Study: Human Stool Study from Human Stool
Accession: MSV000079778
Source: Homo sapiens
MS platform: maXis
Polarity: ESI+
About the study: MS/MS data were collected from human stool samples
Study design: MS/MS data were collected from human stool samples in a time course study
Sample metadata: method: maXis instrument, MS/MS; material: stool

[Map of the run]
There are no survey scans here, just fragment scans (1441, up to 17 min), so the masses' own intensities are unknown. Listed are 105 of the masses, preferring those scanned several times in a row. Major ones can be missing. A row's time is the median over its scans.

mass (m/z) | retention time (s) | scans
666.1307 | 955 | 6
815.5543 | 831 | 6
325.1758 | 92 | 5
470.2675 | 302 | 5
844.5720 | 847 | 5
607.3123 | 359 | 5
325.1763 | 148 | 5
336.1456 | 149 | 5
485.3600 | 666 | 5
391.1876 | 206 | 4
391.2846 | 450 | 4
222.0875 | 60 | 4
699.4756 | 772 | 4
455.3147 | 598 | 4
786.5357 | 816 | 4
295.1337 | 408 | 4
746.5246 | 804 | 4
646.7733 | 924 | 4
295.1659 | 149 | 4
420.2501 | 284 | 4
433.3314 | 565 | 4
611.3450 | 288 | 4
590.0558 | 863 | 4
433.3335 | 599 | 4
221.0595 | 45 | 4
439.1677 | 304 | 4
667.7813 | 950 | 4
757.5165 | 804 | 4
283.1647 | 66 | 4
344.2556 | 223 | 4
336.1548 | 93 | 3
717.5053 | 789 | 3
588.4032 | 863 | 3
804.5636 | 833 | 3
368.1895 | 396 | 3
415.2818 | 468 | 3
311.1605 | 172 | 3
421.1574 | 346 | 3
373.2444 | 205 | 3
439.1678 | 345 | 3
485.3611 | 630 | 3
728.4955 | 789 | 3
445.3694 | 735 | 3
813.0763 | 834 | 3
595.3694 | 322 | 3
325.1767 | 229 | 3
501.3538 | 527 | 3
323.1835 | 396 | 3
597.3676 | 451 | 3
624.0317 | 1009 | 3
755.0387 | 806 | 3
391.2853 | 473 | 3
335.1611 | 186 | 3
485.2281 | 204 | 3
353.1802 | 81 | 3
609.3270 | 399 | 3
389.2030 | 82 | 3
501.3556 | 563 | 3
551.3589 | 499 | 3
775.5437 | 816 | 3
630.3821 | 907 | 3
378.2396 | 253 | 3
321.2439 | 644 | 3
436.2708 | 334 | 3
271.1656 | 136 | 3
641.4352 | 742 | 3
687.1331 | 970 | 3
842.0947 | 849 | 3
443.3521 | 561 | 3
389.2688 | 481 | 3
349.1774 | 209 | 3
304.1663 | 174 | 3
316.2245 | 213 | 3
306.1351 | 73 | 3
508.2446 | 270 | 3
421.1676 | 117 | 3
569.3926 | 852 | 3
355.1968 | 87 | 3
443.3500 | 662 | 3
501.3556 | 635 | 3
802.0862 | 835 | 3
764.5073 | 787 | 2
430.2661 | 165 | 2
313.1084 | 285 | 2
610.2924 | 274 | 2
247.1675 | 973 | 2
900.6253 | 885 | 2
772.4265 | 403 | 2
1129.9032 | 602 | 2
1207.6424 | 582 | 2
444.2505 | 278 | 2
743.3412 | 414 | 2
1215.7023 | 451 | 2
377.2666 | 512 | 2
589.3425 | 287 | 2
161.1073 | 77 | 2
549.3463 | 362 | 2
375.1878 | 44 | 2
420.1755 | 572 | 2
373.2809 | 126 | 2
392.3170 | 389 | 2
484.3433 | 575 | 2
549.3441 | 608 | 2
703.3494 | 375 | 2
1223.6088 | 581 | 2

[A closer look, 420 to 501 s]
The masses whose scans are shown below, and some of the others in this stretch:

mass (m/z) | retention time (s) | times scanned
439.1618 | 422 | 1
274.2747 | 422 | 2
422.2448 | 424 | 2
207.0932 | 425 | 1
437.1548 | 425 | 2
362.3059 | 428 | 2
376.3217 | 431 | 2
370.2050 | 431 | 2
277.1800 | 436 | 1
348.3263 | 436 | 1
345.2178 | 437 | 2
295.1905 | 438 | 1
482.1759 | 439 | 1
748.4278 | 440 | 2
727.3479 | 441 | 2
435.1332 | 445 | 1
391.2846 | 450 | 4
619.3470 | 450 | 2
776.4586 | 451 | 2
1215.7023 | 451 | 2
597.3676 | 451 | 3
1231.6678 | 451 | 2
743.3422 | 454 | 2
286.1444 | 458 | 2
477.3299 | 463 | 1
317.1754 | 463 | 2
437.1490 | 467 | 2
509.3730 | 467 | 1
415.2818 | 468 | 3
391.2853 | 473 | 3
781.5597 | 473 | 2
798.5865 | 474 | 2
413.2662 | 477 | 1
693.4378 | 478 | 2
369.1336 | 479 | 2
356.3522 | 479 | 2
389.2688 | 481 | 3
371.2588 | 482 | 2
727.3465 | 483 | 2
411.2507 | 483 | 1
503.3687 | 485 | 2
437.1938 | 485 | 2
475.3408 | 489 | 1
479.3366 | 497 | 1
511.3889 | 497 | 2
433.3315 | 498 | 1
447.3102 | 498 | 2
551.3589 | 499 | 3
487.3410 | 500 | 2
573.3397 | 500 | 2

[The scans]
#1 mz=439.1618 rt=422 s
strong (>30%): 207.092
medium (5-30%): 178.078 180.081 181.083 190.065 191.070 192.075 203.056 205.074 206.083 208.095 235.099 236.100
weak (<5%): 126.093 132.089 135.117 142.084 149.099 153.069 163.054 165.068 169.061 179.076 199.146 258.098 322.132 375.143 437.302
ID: Tentatively CC(O)CCc1nc(Cl)c(CO)n1Cc1ccc(-c2ccccc2-c2nn[nH]n2)cc1 or a related isomer (C22H23ClN6O2, [M+H]+). (p = 0.52).
Candidates for C22H23ClN6O2 [M+H]+, with the chance of each:
- CC(O)CCc1nc(Cl)c(CO)n1Cc1ccc(-c2ccccc2-c2nn[nH]n2)cc1: 0.23
- CCCC(O)c1nc(Cl)c(CO)n1Cc1ccc(-c2ccccc2-c2nn[nH]n2)cc1: 0.06
- other: 0.71
Fragment ions:
- m/z 153.069 C12H9+
- m/z 180.081 C13H10N+
- m/z 190.065 C14H8N+
- m/z 203.056 C9H7N4O2+
- m/z 205.074 C8H14ClN2O2+
- m/z 206.083 C14H10N2+•
- m/z 207.092 C14H11N2+

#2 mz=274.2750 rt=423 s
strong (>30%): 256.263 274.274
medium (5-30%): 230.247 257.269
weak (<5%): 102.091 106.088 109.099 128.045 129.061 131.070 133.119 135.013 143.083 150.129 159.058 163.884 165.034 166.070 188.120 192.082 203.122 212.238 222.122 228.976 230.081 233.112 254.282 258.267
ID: Ion C16H36NO2+, likely [M+H]+ of C16H35NO2; structure open. (p = 0.85).
Fragment ions:
- m/z 102.091 C5H12NO+
- m/z 212.238 C14H30N+ (C2H6O2 lost)
- m/z 230.247 C14H32NO+ (C2H4O lost)
- m/z 256.263 C16H34NO+ (H2O lost)
- m/z 274.274 precursor

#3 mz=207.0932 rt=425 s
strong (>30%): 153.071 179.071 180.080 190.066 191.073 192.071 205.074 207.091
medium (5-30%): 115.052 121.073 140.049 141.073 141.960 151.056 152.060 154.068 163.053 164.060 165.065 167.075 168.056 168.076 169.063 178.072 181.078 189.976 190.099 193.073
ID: Ion formula probably C14H11N2+. This spectrum alone may not be enough to confirm it.

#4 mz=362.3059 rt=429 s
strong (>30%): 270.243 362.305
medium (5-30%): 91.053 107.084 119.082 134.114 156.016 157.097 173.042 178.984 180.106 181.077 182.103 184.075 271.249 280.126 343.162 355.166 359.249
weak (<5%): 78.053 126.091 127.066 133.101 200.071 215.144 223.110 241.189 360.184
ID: Composition C23H40NO2+; not identified further. (p = 0.97).
Fragment ions:
- m/z 91.053 C7H7+
- m/z 126.091 C7H12NO+
- m/z 133.101 C10H13+
- m/z 270.243 C16H32NO2+ (C7H8 lost)
- m/z 362.305 precursor

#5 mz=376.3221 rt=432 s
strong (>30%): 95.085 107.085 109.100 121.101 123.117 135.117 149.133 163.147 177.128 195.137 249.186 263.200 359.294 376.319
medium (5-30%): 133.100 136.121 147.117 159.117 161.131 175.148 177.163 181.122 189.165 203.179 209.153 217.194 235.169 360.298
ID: Composition C24H42NO2+; not identified further. (p = 1.00). Class: Steroids and steroid derivatives.
Fragment ions:
- m/z 95.085 C7H11+
- m/z 107.085 C8H11+
- m/z 109.100 C8H13+
- m/z 121.101 C9H13+
- m/z 123.117 C9H15+
- m/z 133.100 C10H13+
- m/z 135.117 C10H15+
- m/z 147.117 C11H15+
- m/z 149.133 C11H17+
- m/z 159.117 C12H15+
- m/z 163.147 C12H19+
- m/z 175.148 C13H19+
- m/z 177.128 C12H17O+
- m/z 177.163 C13H21+
- m/z 181.122 C11H17O2+
- m/z 189.165 C14H21+
- m/z 195.137 C12H19O2+
- m/z 203.179 C15H23+
- m/z 209.153 C13H21O2+
- m/z 217.194 C16H25+
- m/z 235.169 C15H23O2+
- m/z 249.186 C16H25O2+
- m/z 263.200 C17H27O2+
- m/z 359.294 C24H39O2+ (NH3 lost)
- m/z 376.319 precursor

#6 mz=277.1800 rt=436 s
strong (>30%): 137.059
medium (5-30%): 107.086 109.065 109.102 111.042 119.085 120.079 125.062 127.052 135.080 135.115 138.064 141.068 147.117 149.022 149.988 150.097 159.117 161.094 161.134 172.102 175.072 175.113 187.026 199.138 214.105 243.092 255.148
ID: Ion C17H25O3+, likely [M+H]+ of C17H24O3; structure open. (p = 0.86).
Candidates for C17H24O3 [M+H]+, with the chance of each:
- shogaol, CCCCCC=CC(=O)CCc1ccc(O)c(OC)c1: 0.27
- other: 0.73
Fragment ions:
- m/z 107.086 C8H11+
- m/z 109.065 C7H9O+
- m/z 109.102 C8H13+
- m/z 119.085 C9H11+
- m/z 135.080 C9H11O+
- m/z 137.059 C8H9O2+
- m/z 147.117 C11H15+
- m/z 159.117 C12H15+
- m/z 161.134 C12H17+

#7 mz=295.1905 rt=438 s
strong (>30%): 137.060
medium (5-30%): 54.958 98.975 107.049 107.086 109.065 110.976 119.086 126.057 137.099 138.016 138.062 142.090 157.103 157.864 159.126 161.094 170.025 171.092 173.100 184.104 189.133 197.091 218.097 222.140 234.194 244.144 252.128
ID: Ion C17H27O4+, likely [M+H]+ of C17H26O4; structure open. (p = 0.75).
Fragment ions:
- m/z 107.049 C7H7O+
- m/z 107.086 C8H11+
- m/z 109.065 C7H9O+
- m/z 119.086 C9H11+
- m/z 137.060 C8H9O2+
- m/z 244.144 C16H20O2+•

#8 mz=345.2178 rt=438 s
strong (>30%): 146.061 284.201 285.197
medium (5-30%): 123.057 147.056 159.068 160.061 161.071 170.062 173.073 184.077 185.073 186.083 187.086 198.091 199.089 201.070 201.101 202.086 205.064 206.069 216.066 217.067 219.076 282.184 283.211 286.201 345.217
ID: Ion C20H29N2O3+, likely [M+H]+ of C20H28N2O3; structure open. (p = 0.82).
Fragment ions:
- m/z 146.061 C9H8NO+
- m/z 147.056 C8H7N2O+
- m/z 161.071 C9H9N2O+
- m/z 184.077 C12H10NO+
- m/z 187.086 C11H11N2O+
- m/z 198.091 C13H12NO+
- m/z 201.101 C12H13N2O+
- m/z 202.086 C12H12NO2+
- m/z 206.069 C10H10N2O3+•
- m/z 216.066 C12H10NO3+
- m/z 219.076 C11H11N2O3+
- m/z 282.184 C19H24NO+ (CH5NO2 lost)
- m/z 284.201 C19H26NO+ (CH3NO2 lost)
- m/z 285.197 C18H25N2O+ (C2H4O2 lost)
- m/z 345.217 precursor

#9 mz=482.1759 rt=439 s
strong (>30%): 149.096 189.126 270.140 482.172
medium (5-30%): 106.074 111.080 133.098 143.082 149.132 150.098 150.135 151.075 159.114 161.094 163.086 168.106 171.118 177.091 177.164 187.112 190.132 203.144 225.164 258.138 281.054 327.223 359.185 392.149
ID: By mass alone: 171.118 C13H15+, 149.132 C11H17+.

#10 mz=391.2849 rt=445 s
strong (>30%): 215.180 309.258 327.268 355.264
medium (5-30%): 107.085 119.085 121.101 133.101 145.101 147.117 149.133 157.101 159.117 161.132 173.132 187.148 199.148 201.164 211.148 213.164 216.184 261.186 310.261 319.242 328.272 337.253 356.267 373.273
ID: 12-Ketolithocholic acid, C24H38O4, [M+H]+, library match (level 2). SMILES CC(CCC(=O)O)C1CCC2C3CCC4CC(O)CCC4(C)C3CC(=O)C12C.
Fragment ions:
- m/z 107.085 C8H11+
- m/z 119.085 C9H11+
- m/z 121.101 C9H13+
- m/z 133.101 C10H13+
- m/z 145.101 C11H13+
- m/z 147.117 C11H15+
- m/z 149.133 C11H17+
- m/z 157.101 C12H13+
- m/z 159.117 C12H15+
- m/z 161.132 C12H17+
- m/z 173.132 C13H17+
- m/z 187.148 C14H19+
- m/z 199.148 C15H19+
- m/z 201.164 C15H21+
- m/z 211.148 C16H19+
- m/z 213.164 C16H21+
- m/z 215.180 C16H23+
- m/z 261.186 C17H25O2+
- m/z 309.258 C23H33+
- m/z 319.242 C24H31+
- m/z 327.268 C23H35O+ (CH2O2 + H2O lost)
- m/z 337.253 C24H33O+ (3 H2O lost)
- m/z 355.264 C24H35O2+ (2 H2O lost)
- m/z 373.273 C24H37O3+ (H2O lost)

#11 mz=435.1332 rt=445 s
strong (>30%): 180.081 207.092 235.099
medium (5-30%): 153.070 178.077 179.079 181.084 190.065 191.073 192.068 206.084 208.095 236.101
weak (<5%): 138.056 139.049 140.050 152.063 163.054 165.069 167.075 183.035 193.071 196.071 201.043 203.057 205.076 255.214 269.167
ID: Ion C22H20ClN6O2+, likely [M+H]+ of C22H19ClN6O2; structure open. (p = 0.80).
Fragment ions:
- m/z 153.070 C12H9+
- m/z 180.081 C13H10N+
- m/z 190.065 C14H8N+
- m/z 206.084 C14H10N2+•
- m/z 207.092 C14H11N2+

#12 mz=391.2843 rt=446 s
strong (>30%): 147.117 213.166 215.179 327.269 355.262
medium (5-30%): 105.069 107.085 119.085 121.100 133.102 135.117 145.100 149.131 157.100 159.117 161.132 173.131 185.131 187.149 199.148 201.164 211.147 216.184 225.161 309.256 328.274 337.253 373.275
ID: C24H38O4, seen as [M+H]+. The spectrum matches 12-Ketolithocholic acid, CC(CCC(=O)O)C1CCC2C3CCC4CC(O)CCC4(C)C3CC(=O)C12C (MSI level 2). Belongs to Lipids and lipid-like molecules > Steroids and steroid derivatives.
Fragment ions:
- m/z 105.069 C8H9+
- m/z 107.085 C8H11+
- m/z 119.085 C9H11+
- m/z 121.100 C9H13+
- m/z 133.102 C10H13+
- m/z 135.117 C10H15+
- m/z 147.117 C11H15+
- m/z 157.100 C12H13+
- m/z 159.117 C12H15+
- m/z 161.132 C12H17+
- m/z 187.149 C14H19+
- m/z 199.148 C15H19+
- m/z 201.164 C15H21+
- m/z 211.147 C16H19+
- m/z 215.179 C16H23+
- m/z 309.256 C23H33+
- m/z 327.269 C23H35O+ (CH2O2 + H2O lost)
- m/z 337.253 C24H33O+ (3 H2O lost)
- m/z 355.262 C24H35O2+ (2 H2O lost)
- m/z 373.275 C24H37O3+ (H2O lost)

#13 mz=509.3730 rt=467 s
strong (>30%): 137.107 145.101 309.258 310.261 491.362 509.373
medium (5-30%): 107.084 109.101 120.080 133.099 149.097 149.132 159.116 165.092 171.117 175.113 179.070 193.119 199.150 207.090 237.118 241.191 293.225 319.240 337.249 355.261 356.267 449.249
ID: Formula candidates: C30H50N2NaO3+ 0.10. Neutral losses: H2O to 491.362. By mass alone: 171.117 C13H15+, 159.116 C12H15+, 149.097 C10H13O+, 145.101 C11H13+, 137.107 C8H13N2+, 120.080 C8H10N+, 109.101 C8H13+. Possible markers: 120.080 (phenylalanine immonium).

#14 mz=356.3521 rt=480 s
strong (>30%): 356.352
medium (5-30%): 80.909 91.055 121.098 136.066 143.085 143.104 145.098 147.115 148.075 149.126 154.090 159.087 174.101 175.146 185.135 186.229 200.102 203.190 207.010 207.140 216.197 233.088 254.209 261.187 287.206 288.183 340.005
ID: Ion formula probably C22H46NO2+.

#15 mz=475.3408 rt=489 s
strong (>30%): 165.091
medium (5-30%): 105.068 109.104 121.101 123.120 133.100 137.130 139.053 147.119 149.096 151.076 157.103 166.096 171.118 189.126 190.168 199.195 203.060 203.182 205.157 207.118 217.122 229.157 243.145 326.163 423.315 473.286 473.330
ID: Ion formula probably C29H47O5+. A better scan would help confirm this. (p = 0.78).
Fragment ions:
- m/z 121.101 C9H13+
- m/z 133.100 C10H13+
- m/z 149.096 C10H13O+
- m/z 151.076 C9H11O2+
- m/z 165.091 C10H13O2+
- m/z 189.126 C13H17O+
- m/z 207.118 C16H15+
- m/z 217.122 C14H17O2+
- m/z 229.157 C16H21O+

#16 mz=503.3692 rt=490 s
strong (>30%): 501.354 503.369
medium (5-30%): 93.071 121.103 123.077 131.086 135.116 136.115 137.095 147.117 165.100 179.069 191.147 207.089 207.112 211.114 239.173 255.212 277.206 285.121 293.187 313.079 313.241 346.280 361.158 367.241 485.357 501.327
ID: Neutral losses: H2O to 485.357. By mass alone: 147.117 C11H15+, 135.116 C10H15+, 131.086 C10H11+.

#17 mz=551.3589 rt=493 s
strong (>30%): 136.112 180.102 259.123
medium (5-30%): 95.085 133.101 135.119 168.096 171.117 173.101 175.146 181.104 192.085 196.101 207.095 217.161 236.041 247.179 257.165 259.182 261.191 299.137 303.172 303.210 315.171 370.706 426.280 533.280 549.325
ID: By mass alone: 171.117 C13H15+, 136.112 C9H14N+, 133.101 C10H13+, 95.085 C7H11+.

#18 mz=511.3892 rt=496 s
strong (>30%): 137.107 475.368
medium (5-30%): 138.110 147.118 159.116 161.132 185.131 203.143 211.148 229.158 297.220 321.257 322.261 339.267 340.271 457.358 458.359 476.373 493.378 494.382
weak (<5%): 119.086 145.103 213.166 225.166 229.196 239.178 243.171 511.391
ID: Tentatively CC(CCC(=O)NCCNc1ccccc1)C1CCC2C3CCC4CC(O)CCC4(C)C3CC(O)C12C or a related isomer (C32H50N2O3, [M+H]+). (p = 0.51). Class: Steroids and steroid derivatives.
Fragment ions:
- m/z 119.086 C9H11+
- m/z 137.107 C8H13N2+
- m/z 147.118 C11H15+
- m/z 159.116 C12H15+
- m/z 161.132 C12H17+
- m/z 185.131 C14H17+
- m/z 203.143 C14H19O+
- m/z 211.148 C16H19+
- m/z 229.158 C16H21O+
- m/z 229.196 C17H25+
- m/z 239.178 C18H23+
- m/z 243.171 C12H23N2O3+
- m/z 297.220 C21H29O+
- m/z 321.257 C24H33+
- m/z 457.358 C32H45N2+ (3 H2O lost)
- m/z 475.368 C32H47N2O+ (2 H2O lost)
- m/z 493.378 C32H49N2O2+ (H2O lost)
- m/z 511.391 precursor

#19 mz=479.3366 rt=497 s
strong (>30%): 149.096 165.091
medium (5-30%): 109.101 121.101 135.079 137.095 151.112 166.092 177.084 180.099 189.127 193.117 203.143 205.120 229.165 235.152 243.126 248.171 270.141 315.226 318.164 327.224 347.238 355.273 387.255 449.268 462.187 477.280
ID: Ion formula probably C28H47O6+. Much of the strong signal is not assigned to this ion.

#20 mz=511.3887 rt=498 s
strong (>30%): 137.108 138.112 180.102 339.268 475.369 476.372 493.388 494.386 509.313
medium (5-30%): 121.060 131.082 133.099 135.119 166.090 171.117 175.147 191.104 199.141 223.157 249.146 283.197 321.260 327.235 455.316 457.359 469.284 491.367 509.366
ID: Composition C32H51N2O3+; not identified further. A better scan would help confirm this.

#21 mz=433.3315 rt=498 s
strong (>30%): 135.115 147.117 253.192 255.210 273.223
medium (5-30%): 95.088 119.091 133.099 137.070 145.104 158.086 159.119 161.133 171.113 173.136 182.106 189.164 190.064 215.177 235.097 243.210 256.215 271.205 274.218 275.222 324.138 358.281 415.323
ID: Composition C27H45O4+; not identified further. Much of the strong signal is not assigned to this ion.

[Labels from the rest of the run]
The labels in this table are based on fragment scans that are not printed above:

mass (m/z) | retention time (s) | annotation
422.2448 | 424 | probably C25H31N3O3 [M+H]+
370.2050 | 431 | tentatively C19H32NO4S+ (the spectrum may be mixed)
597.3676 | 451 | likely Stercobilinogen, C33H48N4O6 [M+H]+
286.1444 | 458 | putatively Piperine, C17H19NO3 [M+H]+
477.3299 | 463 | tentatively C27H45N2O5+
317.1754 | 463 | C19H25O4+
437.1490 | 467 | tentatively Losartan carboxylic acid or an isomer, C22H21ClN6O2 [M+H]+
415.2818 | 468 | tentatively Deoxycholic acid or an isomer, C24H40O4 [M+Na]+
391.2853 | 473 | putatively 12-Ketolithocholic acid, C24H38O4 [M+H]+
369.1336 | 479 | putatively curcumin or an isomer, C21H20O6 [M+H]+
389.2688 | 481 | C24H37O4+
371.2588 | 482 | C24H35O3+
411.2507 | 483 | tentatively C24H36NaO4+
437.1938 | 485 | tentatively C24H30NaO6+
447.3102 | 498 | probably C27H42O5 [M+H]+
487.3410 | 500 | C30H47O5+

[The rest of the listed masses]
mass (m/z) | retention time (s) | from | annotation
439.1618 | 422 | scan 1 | tentatively CC(O)CCc1nc(Cl)c(CO)n1Cc1ccc(-c2ccccc2-c2nn[nH]n2)cc1 or an isomer, C22H23ClN6O2 [M+H]+
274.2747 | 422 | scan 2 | probably C16H35NO2 [M+H]+
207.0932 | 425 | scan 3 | tentatively C14H11N2+
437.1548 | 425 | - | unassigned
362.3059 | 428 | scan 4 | C23H40NO2+
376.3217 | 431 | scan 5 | C24H42NO2+
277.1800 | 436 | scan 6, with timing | probably [M+H-H2O]+ of the molecule that gives 295.1905 (C17H26O4)
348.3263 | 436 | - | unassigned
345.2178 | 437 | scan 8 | probably C20H28N2O3 [M+H]+
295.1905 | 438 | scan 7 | probably C17H26O4 [M+H]+
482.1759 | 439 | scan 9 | unassigned
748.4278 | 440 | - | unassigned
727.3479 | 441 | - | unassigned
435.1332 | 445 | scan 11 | probably C22H19ClN6O2 [M+H]+
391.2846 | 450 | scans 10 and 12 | putatively 12-Ketolithocholic acid, C24H38O4 [M+H]+
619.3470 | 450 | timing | probably [M+Na]+ of the molecule that gives 597.3676 (likely Stercobilinogen)
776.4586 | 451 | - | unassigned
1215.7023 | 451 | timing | probably [2M+Na]+ of the molecule that gives 597.3676 (likely Stercobilinogen)
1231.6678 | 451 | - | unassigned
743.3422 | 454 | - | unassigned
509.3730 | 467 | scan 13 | unassigned
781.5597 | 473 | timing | probably [2M+H]+ of the molecule that gives 391.2853 (putatively 12-Ketolithocholic acid)
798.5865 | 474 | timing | probably [2M+NH4]+ of the molecule that gives 391.2853 (putatively 12-Ketolithocholic acid)
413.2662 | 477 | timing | probably [M+Na]+ of the molecule that gives 391.2853 (putatively 12-Ketolithocholic acid)
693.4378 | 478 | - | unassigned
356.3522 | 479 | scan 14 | tentatively C22H46NO2+
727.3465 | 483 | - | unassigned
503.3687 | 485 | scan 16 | unassigned
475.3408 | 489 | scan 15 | tentatively C29H47O5+
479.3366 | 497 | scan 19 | tentatively C28H47O6+ (the spectrum may be mixed)
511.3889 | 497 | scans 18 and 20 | tentatively CC(CCC(=O)NCCNc1ccccc1)C1CCC2C3CCC4CC(O)CCC4(C)C3CC(O)C12C or an isomer, C32H50N2O3 [M+H]+
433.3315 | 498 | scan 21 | probably C27H45O4+ (the spectrum may be mixed)
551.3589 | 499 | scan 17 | unassigned
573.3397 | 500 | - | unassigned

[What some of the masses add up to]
- At 438 s, 2 masses probably come from one molecule, C17H26O4: 295.1905 [M+H]+ and 277.1800 [M+H-H2O]+.
- At 451 s, 3 masses probably come from one molecule, likely Stercobilinogen (C33H48N4O6): 597.3676 [M+H]+, 619.3470 [M+Na]+ and 1215.7023 [2M+Na]+.
- At 473 s, 4 masses probably come from one molecule, putatively 12-Ketolithocholic acid (C24H38O4): 391.2853 [M+H]+, 413.2662 [M+Na]+, 781.5597 [2M+H]+ and 798.5865 [2M+NH4]+.